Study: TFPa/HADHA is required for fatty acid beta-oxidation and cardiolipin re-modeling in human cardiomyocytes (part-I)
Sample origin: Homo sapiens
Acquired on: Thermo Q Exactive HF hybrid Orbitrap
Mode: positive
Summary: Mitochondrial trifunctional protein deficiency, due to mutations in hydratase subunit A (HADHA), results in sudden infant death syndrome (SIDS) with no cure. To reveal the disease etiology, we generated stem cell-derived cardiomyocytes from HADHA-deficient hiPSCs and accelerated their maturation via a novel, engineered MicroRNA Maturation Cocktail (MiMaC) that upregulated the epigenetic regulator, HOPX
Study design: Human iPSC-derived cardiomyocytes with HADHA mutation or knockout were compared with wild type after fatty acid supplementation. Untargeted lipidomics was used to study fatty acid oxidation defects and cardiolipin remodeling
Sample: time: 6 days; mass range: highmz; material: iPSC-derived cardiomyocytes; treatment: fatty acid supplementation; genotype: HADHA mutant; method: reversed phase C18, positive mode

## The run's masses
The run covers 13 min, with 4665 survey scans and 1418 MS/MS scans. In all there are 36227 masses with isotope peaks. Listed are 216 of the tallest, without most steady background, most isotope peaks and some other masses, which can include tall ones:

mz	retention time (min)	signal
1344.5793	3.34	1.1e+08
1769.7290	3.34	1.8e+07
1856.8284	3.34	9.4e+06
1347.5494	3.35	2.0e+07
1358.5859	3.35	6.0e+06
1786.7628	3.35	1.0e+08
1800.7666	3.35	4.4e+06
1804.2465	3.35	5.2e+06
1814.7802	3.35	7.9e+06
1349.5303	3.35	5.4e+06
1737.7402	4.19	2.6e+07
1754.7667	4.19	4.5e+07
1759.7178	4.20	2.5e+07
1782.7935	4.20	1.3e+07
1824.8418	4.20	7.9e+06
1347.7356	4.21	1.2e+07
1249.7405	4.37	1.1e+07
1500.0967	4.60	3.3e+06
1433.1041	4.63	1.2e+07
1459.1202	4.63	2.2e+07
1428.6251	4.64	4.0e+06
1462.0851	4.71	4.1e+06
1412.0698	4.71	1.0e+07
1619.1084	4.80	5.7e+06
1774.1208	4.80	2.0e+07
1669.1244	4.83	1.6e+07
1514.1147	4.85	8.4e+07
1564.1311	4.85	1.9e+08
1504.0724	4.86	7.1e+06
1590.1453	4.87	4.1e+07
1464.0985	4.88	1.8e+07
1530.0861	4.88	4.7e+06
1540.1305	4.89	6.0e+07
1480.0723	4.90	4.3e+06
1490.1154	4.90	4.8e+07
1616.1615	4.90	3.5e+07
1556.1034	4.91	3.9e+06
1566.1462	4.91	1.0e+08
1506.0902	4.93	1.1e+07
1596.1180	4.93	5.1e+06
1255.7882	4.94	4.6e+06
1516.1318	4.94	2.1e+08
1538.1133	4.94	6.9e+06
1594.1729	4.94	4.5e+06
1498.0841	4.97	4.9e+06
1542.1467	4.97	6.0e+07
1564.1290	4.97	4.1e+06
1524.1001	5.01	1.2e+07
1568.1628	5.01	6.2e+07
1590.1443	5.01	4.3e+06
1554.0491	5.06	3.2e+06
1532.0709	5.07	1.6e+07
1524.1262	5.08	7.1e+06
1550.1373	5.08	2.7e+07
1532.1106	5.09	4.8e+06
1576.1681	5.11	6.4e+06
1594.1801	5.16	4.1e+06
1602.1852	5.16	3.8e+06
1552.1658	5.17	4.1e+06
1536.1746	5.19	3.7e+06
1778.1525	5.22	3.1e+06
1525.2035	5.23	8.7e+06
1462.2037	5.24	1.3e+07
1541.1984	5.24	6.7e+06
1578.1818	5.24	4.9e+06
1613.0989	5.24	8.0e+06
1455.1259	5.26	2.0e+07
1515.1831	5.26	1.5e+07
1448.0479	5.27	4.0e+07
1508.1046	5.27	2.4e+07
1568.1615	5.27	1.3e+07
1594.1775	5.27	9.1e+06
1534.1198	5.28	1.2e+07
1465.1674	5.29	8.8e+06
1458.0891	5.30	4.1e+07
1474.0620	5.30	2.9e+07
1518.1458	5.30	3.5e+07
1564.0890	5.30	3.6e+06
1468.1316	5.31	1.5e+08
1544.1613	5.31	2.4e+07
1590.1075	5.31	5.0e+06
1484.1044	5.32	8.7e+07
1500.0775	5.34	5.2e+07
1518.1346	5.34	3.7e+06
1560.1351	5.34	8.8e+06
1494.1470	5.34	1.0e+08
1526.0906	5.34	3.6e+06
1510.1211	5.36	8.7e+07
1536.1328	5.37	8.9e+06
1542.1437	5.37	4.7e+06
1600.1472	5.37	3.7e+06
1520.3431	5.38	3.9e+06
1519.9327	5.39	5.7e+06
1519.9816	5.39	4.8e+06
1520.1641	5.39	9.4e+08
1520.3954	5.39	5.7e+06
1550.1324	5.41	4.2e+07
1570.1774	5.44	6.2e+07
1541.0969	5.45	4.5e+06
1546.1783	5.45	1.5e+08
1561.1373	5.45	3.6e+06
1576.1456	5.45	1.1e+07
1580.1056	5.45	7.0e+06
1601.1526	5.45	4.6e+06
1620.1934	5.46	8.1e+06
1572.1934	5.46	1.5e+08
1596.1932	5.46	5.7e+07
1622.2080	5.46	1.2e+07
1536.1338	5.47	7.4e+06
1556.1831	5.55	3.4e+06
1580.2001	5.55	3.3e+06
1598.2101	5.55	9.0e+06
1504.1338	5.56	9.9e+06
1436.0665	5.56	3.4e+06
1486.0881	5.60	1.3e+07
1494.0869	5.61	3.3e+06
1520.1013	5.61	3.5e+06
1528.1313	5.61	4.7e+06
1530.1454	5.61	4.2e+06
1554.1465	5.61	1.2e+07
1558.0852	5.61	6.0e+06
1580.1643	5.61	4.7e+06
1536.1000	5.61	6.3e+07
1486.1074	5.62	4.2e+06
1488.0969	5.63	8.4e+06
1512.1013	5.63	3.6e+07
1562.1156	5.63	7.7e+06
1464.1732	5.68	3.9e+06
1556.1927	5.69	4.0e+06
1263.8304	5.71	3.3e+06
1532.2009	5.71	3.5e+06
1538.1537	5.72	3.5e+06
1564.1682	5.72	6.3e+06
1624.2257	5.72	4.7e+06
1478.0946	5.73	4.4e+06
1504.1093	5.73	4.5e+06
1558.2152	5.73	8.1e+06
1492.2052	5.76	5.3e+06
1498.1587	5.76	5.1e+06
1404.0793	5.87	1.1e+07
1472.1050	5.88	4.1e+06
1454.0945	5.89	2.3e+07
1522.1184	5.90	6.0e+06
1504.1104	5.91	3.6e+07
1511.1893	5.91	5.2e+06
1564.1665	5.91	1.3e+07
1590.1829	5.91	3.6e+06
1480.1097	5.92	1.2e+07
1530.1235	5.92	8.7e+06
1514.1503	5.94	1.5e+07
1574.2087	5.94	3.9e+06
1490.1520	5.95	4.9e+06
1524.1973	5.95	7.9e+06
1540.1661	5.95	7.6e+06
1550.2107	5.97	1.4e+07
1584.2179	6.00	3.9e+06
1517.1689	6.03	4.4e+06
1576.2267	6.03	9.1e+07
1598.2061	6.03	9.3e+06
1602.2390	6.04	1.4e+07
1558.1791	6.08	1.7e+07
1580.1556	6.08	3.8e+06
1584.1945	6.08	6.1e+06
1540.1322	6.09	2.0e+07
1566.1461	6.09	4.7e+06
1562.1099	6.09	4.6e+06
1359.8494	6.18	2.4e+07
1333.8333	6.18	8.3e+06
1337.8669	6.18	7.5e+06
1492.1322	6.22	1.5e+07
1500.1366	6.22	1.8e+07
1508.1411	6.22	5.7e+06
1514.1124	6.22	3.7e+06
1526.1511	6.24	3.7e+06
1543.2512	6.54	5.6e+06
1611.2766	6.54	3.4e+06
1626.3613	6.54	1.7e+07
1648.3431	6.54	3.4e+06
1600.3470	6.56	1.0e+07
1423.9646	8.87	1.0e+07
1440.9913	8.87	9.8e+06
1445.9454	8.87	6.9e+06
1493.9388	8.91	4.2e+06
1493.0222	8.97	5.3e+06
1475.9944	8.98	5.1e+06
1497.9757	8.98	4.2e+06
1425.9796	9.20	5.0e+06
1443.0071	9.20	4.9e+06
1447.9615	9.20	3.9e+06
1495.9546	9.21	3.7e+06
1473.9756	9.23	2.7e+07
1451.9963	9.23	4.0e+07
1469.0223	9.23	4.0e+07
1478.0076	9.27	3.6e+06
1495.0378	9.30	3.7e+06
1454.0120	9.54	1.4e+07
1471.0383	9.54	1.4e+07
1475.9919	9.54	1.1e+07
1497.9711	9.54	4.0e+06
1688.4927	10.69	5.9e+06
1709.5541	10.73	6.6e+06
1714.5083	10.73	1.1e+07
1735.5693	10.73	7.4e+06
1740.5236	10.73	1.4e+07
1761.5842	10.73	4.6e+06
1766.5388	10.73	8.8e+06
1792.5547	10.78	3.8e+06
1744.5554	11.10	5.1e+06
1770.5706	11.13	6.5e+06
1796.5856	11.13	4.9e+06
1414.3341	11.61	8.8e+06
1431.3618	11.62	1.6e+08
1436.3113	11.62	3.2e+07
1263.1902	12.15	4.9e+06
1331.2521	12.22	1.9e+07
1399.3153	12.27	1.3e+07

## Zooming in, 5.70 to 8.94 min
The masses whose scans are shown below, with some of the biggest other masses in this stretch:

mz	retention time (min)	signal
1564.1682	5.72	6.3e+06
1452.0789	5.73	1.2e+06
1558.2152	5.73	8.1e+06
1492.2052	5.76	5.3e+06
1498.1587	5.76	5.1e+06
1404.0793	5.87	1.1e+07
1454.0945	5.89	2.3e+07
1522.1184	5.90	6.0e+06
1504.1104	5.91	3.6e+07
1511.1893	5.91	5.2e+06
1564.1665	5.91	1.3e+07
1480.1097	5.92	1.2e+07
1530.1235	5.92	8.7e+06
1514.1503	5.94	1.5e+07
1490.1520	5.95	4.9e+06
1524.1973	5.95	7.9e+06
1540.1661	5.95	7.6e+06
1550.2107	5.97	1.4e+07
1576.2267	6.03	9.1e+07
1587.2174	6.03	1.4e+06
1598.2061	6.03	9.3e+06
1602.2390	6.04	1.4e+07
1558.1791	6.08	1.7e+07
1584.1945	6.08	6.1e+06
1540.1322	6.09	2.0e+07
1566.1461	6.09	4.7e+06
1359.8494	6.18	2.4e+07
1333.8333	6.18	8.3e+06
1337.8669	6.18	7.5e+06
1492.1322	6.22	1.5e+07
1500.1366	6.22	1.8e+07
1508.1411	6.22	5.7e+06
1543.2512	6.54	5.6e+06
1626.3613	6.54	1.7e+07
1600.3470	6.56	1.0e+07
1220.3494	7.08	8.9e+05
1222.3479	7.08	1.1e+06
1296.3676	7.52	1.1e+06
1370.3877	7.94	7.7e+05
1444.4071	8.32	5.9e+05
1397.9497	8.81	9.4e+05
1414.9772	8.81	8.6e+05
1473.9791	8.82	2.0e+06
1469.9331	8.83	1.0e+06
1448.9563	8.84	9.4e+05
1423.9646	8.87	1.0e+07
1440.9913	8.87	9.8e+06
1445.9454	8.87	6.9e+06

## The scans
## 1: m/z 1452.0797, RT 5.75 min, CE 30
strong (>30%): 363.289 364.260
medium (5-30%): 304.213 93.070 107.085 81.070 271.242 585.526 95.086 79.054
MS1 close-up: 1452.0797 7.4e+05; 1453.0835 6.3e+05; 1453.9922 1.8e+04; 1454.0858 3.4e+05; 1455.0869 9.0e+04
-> Small ions: 107.085 C8H11+, 95.086 C7H11+, 93.070 C7H9+, 81.070 C6H9+, 79.054 C6H7+. No formula scored well. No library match.

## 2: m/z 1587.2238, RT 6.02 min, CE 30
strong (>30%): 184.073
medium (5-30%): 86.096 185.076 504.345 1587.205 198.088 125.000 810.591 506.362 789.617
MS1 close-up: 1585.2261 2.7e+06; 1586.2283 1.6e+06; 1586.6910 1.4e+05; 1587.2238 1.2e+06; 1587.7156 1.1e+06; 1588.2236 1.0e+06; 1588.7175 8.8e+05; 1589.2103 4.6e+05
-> Reads as multiply charged ion. Another ion of the same compound would help confirm this.

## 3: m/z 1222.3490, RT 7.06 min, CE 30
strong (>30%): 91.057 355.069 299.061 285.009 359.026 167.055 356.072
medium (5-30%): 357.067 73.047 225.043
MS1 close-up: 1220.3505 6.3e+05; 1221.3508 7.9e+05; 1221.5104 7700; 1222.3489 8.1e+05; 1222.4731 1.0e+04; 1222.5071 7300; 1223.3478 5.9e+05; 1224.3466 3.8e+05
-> Reads as siloxane background ion.

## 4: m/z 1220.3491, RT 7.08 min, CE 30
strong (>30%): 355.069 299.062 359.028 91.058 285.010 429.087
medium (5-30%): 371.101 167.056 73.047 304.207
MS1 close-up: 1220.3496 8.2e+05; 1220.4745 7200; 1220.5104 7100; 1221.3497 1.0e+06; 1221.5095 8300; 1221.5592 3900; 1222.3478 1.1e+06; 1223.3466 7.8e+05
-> Reads as siloxane background ion.

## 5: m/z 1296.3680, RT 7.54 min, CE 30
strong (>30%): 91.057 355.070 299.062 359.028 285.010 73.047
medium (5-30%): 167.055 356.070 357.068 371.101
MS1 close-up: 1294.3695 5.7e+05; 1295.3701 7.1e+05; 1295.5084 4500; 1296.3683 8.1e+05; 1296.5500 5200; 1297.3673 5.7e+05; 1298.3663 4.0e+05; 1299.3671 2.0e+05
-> Reads as siloxane background ion.

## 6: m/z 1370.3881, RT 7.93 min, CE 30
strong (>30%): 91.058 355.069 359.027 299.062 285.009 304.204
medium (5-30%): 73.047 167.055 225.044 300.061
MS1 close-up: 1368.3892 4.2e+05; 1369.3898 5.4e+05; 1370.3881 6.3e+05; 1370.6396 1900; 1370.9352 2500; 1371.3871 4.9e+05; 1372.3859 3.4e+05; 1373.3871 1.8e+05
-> Reads as siloxane background ion.

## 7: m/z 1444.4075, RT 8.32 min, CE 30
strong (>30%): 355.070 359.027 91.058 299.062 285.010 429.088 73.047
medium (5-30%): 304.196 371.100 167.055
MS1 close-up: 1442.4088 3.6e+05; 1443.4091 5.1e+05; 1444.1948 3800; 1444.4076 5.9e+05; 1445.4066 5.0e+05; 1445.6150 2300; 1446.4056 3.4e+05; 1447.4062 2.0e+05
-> Reads as siloxane background ion.

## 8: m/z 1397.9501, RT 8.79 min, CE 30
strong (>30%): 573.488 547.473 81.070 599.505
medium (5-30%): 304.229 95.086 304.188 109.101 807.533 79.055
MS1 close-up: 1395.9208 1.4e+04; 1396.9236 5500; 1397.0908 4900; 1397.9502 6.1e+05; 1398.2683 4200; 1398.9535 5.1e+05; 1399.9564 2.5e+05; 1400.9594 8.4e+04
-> Best ion formula, uncertain: C77H139O17P2+. Much of the strong signal is not assigned to this ion.

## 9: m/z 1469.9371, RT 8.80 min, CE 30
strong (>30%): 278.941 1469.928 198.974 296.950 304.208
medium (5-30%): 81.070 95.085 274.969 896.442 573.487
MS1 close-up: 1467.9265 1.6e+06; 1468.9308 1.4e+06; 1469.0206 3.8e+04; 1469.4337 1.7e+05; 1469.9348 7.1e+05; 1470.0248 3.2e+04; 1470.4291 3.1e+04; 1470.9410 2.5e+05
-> Small ions: 95.085 C7H11+, 81.070 C6H9+. No formula scored well. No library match.

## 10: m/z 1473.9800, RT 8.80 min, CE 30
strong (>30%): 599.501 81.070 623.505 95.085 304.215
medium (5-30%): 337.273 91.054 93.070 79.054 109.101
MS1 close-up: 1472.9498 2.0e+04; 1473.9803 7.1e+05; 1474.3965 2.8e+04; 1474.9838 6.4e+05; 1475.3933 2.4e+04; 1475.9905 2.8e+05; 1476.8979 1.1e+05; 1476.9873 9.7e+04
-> Composition C83H143O17P2+; not identified further. Class: Glycerophospholipids.
Annotated peaks:
337.273 C21H37O3+
109.101 C8H13+
95.085 C7H11+
93.070 C7H9+
91.054 C7H7+
81.070 C6H9+
79.054 C6H7+

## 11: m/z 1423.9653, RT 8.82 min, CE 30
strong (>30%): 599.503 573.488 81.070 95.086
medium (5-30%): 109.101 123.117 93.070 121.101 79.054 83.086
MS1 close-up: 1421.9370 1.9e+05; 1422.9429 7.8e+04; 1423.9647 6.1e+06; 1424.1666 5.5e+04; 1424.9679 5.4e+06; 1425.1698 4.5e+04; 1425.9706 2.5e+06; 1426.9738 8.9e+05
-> Composition C79H141O17P2+; not identified further. Much of the strong signal is not assigned to this ion.

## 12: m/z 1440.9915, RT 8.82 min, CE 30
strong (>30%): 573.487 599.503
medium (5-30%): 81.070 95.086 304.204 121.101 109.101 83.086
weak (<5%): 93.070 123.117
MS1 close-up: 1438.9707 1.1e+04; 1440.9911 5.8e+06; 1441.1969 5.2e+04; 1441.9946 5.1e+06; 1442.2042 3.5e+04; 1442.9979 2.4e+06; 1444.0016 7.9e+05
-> Comes out with scan 11, and together they fit one molecule, C79H140O17P2, as [M+H]+ there and [M+NH4]+ here. So this ion is probably C79H144NO17P2+.

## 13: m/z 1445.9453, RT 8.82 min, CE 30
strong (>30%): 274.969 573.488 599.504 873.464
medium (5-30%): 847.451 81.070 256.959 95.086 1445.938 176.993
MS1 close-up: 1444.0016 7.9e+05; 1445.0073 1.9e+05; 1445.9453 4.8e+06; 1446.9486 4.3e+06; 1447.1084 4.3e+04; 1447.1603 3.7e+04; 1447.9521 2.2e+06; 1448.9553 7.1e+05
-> Appears at about the same time as scan 11, and the two masses fit one molecule, C79H140O17P2, as [M+H]+ there and [M+Na]+ here. The ion is then C79H140NaO17P2+.
Annotated peaks:
1445.938 C79H140NaO17P2+ (precursor)
274.969 C3H10NaO9P2+
256.959 C3H8NaO8P2+
176.993 C3H7NaO5P+
95.086 C7H11+
81.070 C6H9+

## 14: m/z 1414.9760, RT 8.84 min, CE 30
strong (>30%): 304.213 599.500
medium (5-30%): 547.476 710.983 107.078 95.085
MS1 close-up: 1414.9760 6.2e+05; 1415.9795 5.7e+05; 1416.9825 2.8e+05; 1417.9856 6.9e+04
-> Best ion formula, uncertain: C77H142NO17P2+.
Annotated peaks:
304.213 C15H30NO5+
95.085 C7H11+

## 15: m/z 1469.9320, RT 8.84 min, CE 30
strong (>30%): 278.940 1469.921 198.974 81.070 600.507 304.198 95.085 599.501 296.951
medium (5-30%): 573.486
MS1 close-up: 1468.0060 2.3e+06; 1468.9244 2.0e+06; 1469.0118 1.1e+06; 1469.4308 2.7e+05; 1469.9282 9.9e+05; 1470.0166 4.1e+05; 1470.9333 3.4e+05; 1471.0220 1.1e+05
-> Small ions: 95.085 C7H11+, 81.070 C6H9+. No formula scored well. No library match.

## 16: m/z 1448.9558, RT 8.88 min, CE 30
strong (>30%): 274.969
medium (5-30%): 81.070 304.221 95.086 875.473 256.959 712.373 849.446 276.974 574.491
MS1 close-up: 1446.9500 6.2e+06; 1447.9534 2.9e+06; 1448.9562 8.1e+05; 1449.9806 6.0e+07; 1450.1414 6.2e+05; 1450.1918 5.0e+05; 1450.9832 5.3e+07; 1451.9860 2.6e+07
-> Small ions: 95.086 C7H11+, 81.070 C6H9+. No formula scored well. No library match.

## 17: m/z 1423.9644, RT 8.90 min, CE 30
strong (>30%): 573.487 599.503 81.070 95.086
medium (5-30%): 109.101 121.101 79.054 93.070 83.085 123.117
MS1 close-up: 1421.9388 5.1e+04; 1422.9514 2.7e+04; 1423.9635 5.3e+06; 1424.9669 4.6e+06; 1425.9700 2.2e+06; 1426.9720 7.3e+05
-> Elutes with scan 13, and together they fit one molecule, C79H140O17P2, as [M+Na]+ there and [M+H]+ here. So this ion is probably C79H141O17P2+.

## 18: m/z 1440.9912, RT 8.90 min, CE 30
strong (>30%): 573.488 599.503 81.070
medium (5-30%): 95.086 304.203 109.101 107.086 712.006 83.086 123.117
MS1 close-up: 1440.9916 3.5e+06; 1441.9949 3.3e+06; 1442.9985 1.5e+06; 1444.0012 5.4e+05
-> Comes out with scan 13, and together they fit one molecule, C79H140O17P2, as [M+Na]+ there and [M+NH4]+ here. So this ion is probably C79H144NO17P2+.

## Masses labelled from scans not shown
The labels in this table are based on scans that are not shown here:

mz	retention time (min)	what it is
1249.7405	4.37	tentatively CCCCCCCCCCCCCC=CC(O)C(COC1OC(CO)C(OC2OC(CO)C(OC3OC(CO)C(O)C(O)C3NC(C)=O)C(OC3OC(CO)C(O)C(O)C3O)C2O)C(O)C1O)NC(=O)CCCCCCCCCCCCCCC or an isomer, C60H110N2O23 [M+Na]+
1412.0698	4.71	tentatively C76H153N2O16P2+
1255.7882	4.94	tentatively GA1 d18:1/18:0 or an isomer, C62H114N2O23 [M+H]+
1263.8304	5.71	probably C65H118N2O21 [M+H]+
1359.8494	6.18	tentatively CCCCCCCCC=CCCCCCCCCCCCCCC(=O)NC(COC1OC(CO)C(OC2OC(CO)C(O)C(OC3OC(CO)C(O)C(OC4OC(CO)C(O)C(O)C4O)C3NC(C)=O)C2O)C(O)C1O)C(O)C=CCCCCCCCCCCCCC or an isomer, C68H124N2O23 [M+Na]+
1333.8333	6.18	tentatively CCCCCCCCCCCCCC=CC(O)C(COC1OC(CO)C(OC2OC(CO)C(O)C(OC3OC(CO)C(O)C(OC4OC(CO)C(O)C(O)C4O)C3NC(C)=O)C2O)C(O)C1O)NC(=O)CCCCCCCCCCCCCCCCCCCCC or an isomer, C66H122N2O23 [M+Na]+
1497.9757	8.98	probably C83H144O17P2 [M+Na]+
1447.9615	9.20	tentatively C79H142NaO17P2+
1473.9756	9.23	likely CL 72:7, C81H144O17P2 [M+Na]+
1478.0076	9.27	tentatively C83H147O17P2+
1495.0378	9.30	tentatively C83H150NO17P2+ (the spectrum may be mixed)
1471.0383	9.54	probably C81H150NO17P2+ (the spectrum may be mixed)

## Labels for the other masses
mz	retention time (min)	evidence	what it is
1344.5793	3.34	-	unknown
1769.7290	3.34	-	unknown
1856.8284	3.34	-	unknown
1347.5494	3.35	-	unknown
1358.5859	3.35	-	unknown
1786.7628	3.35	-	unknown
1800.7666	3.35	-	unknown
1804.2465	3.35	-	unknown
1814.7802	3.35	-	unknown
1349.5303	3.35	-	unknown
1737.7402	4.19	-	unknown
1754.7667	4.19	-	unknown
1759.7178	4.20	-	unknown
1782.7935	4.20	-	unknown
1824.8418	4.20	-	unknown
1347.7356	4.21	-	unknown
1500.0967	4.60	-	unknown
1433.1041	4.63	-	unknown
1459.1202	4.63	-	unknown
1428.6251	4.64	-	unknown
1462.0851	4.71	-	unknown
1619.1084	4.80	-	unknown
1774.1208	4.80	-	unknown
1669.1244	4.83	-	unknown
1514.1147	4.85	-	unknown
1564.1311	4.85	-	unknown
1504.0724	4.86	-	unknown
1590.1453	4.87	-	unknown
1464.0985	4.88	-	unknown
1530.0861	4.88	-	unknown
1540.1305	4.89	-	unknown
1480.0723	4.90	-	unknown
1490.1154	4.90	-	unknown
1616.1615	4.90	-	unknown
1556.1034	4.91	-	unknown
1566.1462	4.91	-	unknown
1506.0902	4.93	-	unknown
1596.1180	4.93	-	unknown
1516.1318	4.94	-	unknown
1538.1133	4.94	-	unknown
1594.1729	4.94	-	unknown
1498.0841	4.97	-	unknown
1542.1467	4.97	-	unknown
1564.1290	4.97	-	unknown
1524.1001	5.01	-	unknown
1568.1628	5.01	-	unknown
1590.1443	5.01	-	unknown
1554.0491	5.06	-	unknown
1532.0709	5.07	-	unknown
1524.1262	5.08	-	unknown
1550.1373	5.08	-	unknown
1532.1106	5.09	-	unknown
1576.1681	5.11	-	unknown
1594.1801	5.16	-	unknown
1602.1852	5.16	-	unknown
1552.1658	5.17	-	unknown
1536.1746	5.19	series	likely a PEG-type polymer or detergent, one of a series with steps of C2H4O
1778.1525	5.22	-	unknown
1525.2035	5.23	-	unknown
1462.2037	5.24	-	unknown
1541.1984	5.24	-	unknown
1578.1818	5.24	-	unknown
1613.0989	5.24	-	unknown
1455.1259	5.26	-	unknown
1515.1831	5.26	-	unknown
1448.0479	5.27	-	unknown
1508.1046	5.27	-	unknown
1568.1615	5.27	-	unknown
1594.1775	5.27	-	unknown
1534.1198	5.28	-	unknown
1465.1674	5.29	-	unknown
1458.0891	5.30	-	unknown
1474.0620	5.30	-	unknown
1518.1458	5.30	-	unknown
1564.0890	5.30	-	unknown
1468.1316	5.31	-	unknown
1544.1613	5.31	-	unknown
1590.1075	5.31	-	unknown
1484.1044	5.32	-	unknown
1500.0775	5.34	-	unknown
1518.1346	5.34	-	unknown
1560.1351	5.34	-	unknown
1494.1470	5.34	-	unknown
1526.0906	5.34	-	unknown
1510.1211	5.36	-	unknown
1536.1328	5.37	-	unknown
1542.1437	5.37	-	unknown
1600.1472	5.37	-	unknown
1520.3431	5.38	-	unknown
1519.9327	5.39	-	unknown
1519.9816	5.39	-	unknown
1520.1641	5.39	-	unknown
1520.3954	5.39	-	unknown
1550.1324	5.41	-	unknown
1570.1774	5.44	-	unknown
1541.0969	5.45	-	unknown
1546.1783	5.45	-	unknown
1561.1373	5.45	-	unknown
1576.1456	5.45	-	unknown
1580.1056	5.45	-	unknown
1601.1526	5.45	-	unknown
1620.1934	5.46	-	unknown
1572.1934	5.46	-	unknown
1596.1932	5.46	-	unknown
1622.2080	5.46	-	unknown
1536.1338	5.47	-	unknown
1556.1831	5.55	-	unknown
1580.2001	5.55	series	likely a PEG-type polymer or detergent, one of a series with steps of C2H4O
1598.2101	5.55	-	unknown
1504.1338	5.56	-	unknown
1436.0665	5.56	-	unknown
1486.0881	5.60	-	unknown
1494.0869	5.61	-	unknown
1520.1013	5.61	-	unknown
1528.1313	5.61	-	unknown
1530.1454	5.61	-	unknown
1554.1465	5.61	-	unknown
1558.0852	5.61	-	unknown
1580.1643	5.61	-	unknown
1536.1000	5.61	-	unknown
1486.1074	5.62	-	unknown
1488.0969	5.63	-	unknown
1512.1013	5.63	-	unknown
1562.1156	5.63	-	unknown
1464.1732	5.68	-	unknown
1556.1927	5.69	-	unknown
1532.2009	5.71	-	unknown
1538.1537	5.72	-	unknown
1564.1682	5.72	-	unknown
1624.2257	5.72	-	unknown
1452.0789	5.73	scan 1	unknown
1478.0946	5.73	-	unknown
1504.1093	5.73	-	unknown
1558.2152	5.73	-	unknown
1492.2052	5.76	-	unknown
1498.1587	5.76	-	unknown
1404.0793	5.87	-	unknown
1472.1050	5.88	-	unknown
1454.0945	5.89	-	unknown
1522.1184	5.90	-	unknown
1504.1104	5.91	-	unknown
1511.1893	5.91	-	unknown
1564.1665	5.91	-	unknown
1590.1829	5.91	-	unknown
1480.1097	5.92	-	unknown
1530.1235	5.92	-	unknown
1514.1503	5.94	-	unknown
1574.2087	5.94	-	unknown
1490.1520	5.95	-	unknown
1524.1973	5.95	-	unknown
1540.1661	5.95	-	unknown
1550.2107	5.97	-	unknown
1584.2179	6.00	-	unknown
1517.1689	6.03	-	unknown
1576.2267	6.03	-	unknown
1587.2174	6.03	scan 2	probably a multiply charged ion
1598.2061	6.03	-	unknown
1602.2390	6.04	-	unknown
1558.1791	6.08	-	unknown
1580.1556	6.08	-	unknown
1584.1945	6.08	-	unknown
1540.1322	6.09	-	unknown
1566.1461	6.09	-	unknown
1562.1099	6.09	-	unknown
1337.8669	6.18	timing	probably [M+H]+ of the molecule that gives 1359.8494 (C68H124N2O23)
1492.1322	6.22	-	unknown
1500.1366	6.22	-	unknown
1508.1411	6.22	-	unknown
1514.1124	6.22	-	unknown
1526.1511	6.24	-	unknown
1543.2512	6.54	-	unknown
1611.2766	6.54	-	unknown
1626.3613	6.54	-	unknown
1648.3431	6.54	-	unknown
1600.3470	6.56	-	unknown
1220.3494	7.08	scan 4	probably a siloxane background ion
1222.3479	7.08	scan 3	probably a siloxane background ion
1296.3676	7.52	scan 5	probably a siloxane background ion
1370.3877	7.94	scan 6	probably a siloxane background ion
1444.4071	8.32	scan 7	probably a siloxane background ion
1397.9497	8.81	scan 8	tentatively C77H139O17P2+ (the spectrum may be mixed)
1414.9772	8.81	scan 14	tentatively C77H142NO17P2+
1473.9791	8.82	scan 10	C83H143O17P2+
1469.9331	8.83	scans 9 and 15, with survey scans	probably an isotope peak of 1467.9255
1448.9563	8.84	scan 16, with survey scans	probably an isotope peak of 1445.9454
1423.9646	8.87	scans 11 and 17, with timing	probably [M+H]+ of the molecule that gives 1445.9454 (C79H140O17P2)
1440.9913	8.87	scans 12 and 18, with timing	probably [M+NH4]+ of the molecule that gives 1445.9454 (C79H140O17P2)
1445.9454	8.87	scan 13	probably C79H140O17P2 [M+Na]+
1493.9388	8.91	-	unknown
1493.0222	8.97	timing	probably [M+NH4]+ of the molecule that gives 1497.9757 (C83H144O17P2)
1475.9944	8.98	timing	probably [M+H]+ of the molecule that gives 1497.9757 (C83H144O17P2)
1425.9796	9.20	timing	probably [M+H]+ of the molecule that gives 1447.9615 (tentatively C79H142O17P2)
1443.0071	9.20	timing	probably [M+NH4]+ of the molecule that gives 1447.9615 (tentatively C79H142O17P2)
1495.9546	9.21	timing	probably [M+2Na-H]+ of the molecule that gives 1473.9756 (likely CL 72:7)
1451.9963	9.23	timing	probably [M+H]+ of the molecule that gives 1473.9756 (likely CL 72:7)
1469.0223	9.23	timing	probably [M+NH4]+ of the molecule that gives 1473.9756 (likely CL 72:7)
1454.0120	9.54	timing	probably [M+H]+ of the molecule that gives 1471.0383 (C81H146O17P2)
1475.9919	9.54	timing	probably [M+Na]+ of the molecule that gives 1471.0383 (C81H146O17P2)
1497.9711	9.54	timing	probably [M+2Na-H]+ of the molecule that gives 1471.0383 (C81H146O17P2)
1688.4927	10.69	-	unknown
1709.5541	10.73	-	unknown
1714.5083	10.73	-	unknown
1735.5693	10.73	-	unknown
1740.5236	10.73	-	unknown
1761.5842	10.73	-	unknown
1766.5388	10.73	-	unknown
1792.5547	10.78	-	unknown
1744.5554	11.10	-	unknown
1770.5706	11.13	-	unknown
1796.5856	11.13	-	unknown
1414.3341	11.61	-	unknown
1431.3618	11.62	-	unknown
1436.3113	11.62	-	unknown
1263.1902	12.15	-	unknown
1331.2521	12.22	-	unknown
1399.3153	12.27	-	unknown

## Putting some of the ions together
- At 6.18 min, 2 masses probably come from one molecule, tentatively CCCCCCCCC=CCCCCCCCCCCCCCC(=O)NC(COC1OC(CO)C(OC2OC(CO)C(O)C(OC3OC(CO)C(O)C(OC4OC(CO)C(O)C(O)C4O)C3NC(C)=O)C2O)C(O)C1O)C(O)C=CCCCCCCCCCCCCC or an isomer (C68H124N2O23): 1359.8494 [M+Na]+ and 1337.8669 [M+H]+.
- At 8.87 min, 3 masses probably come from one molecule, C79H140O17P2: 1445.9454 [M+Na]+, 1423.9646 [M+H]+ and 1440.9913 [M+NH4]+.
- At 8.98 min, 3 masses probably come from one molecule, C83H144O17P2: 1497.9757 [M+Na]+, 1475.9944 [M+H]+ and 1493.0222 [M+NH4]+.
- At 9.20 min, 3 masses probably come from one molecule, C79H142O17P2: 1447.9615 [M+Na]+, 1425.9796 [M+H]+ and 1443.0071 [M+NH4]+.
- At 9.23 min, 4 masses probably come from one molecule, likely CL 72:7 (C81H144O17P2): 1473.9756 [M+Na]+, 1451.9963 [M+H]+, 1469.0223 [M+NH4]+ and 1495.9546 [M+2Na-H]+.
- At 9.54 min, 4 masses probably come from one molecule, C81H146O17P2: 1471.0383 [M+NH4]+, 1454.0120 [M+H]+, 1475.9919 [M+Na]+ and 1497.9711 [M+2Na-H]+.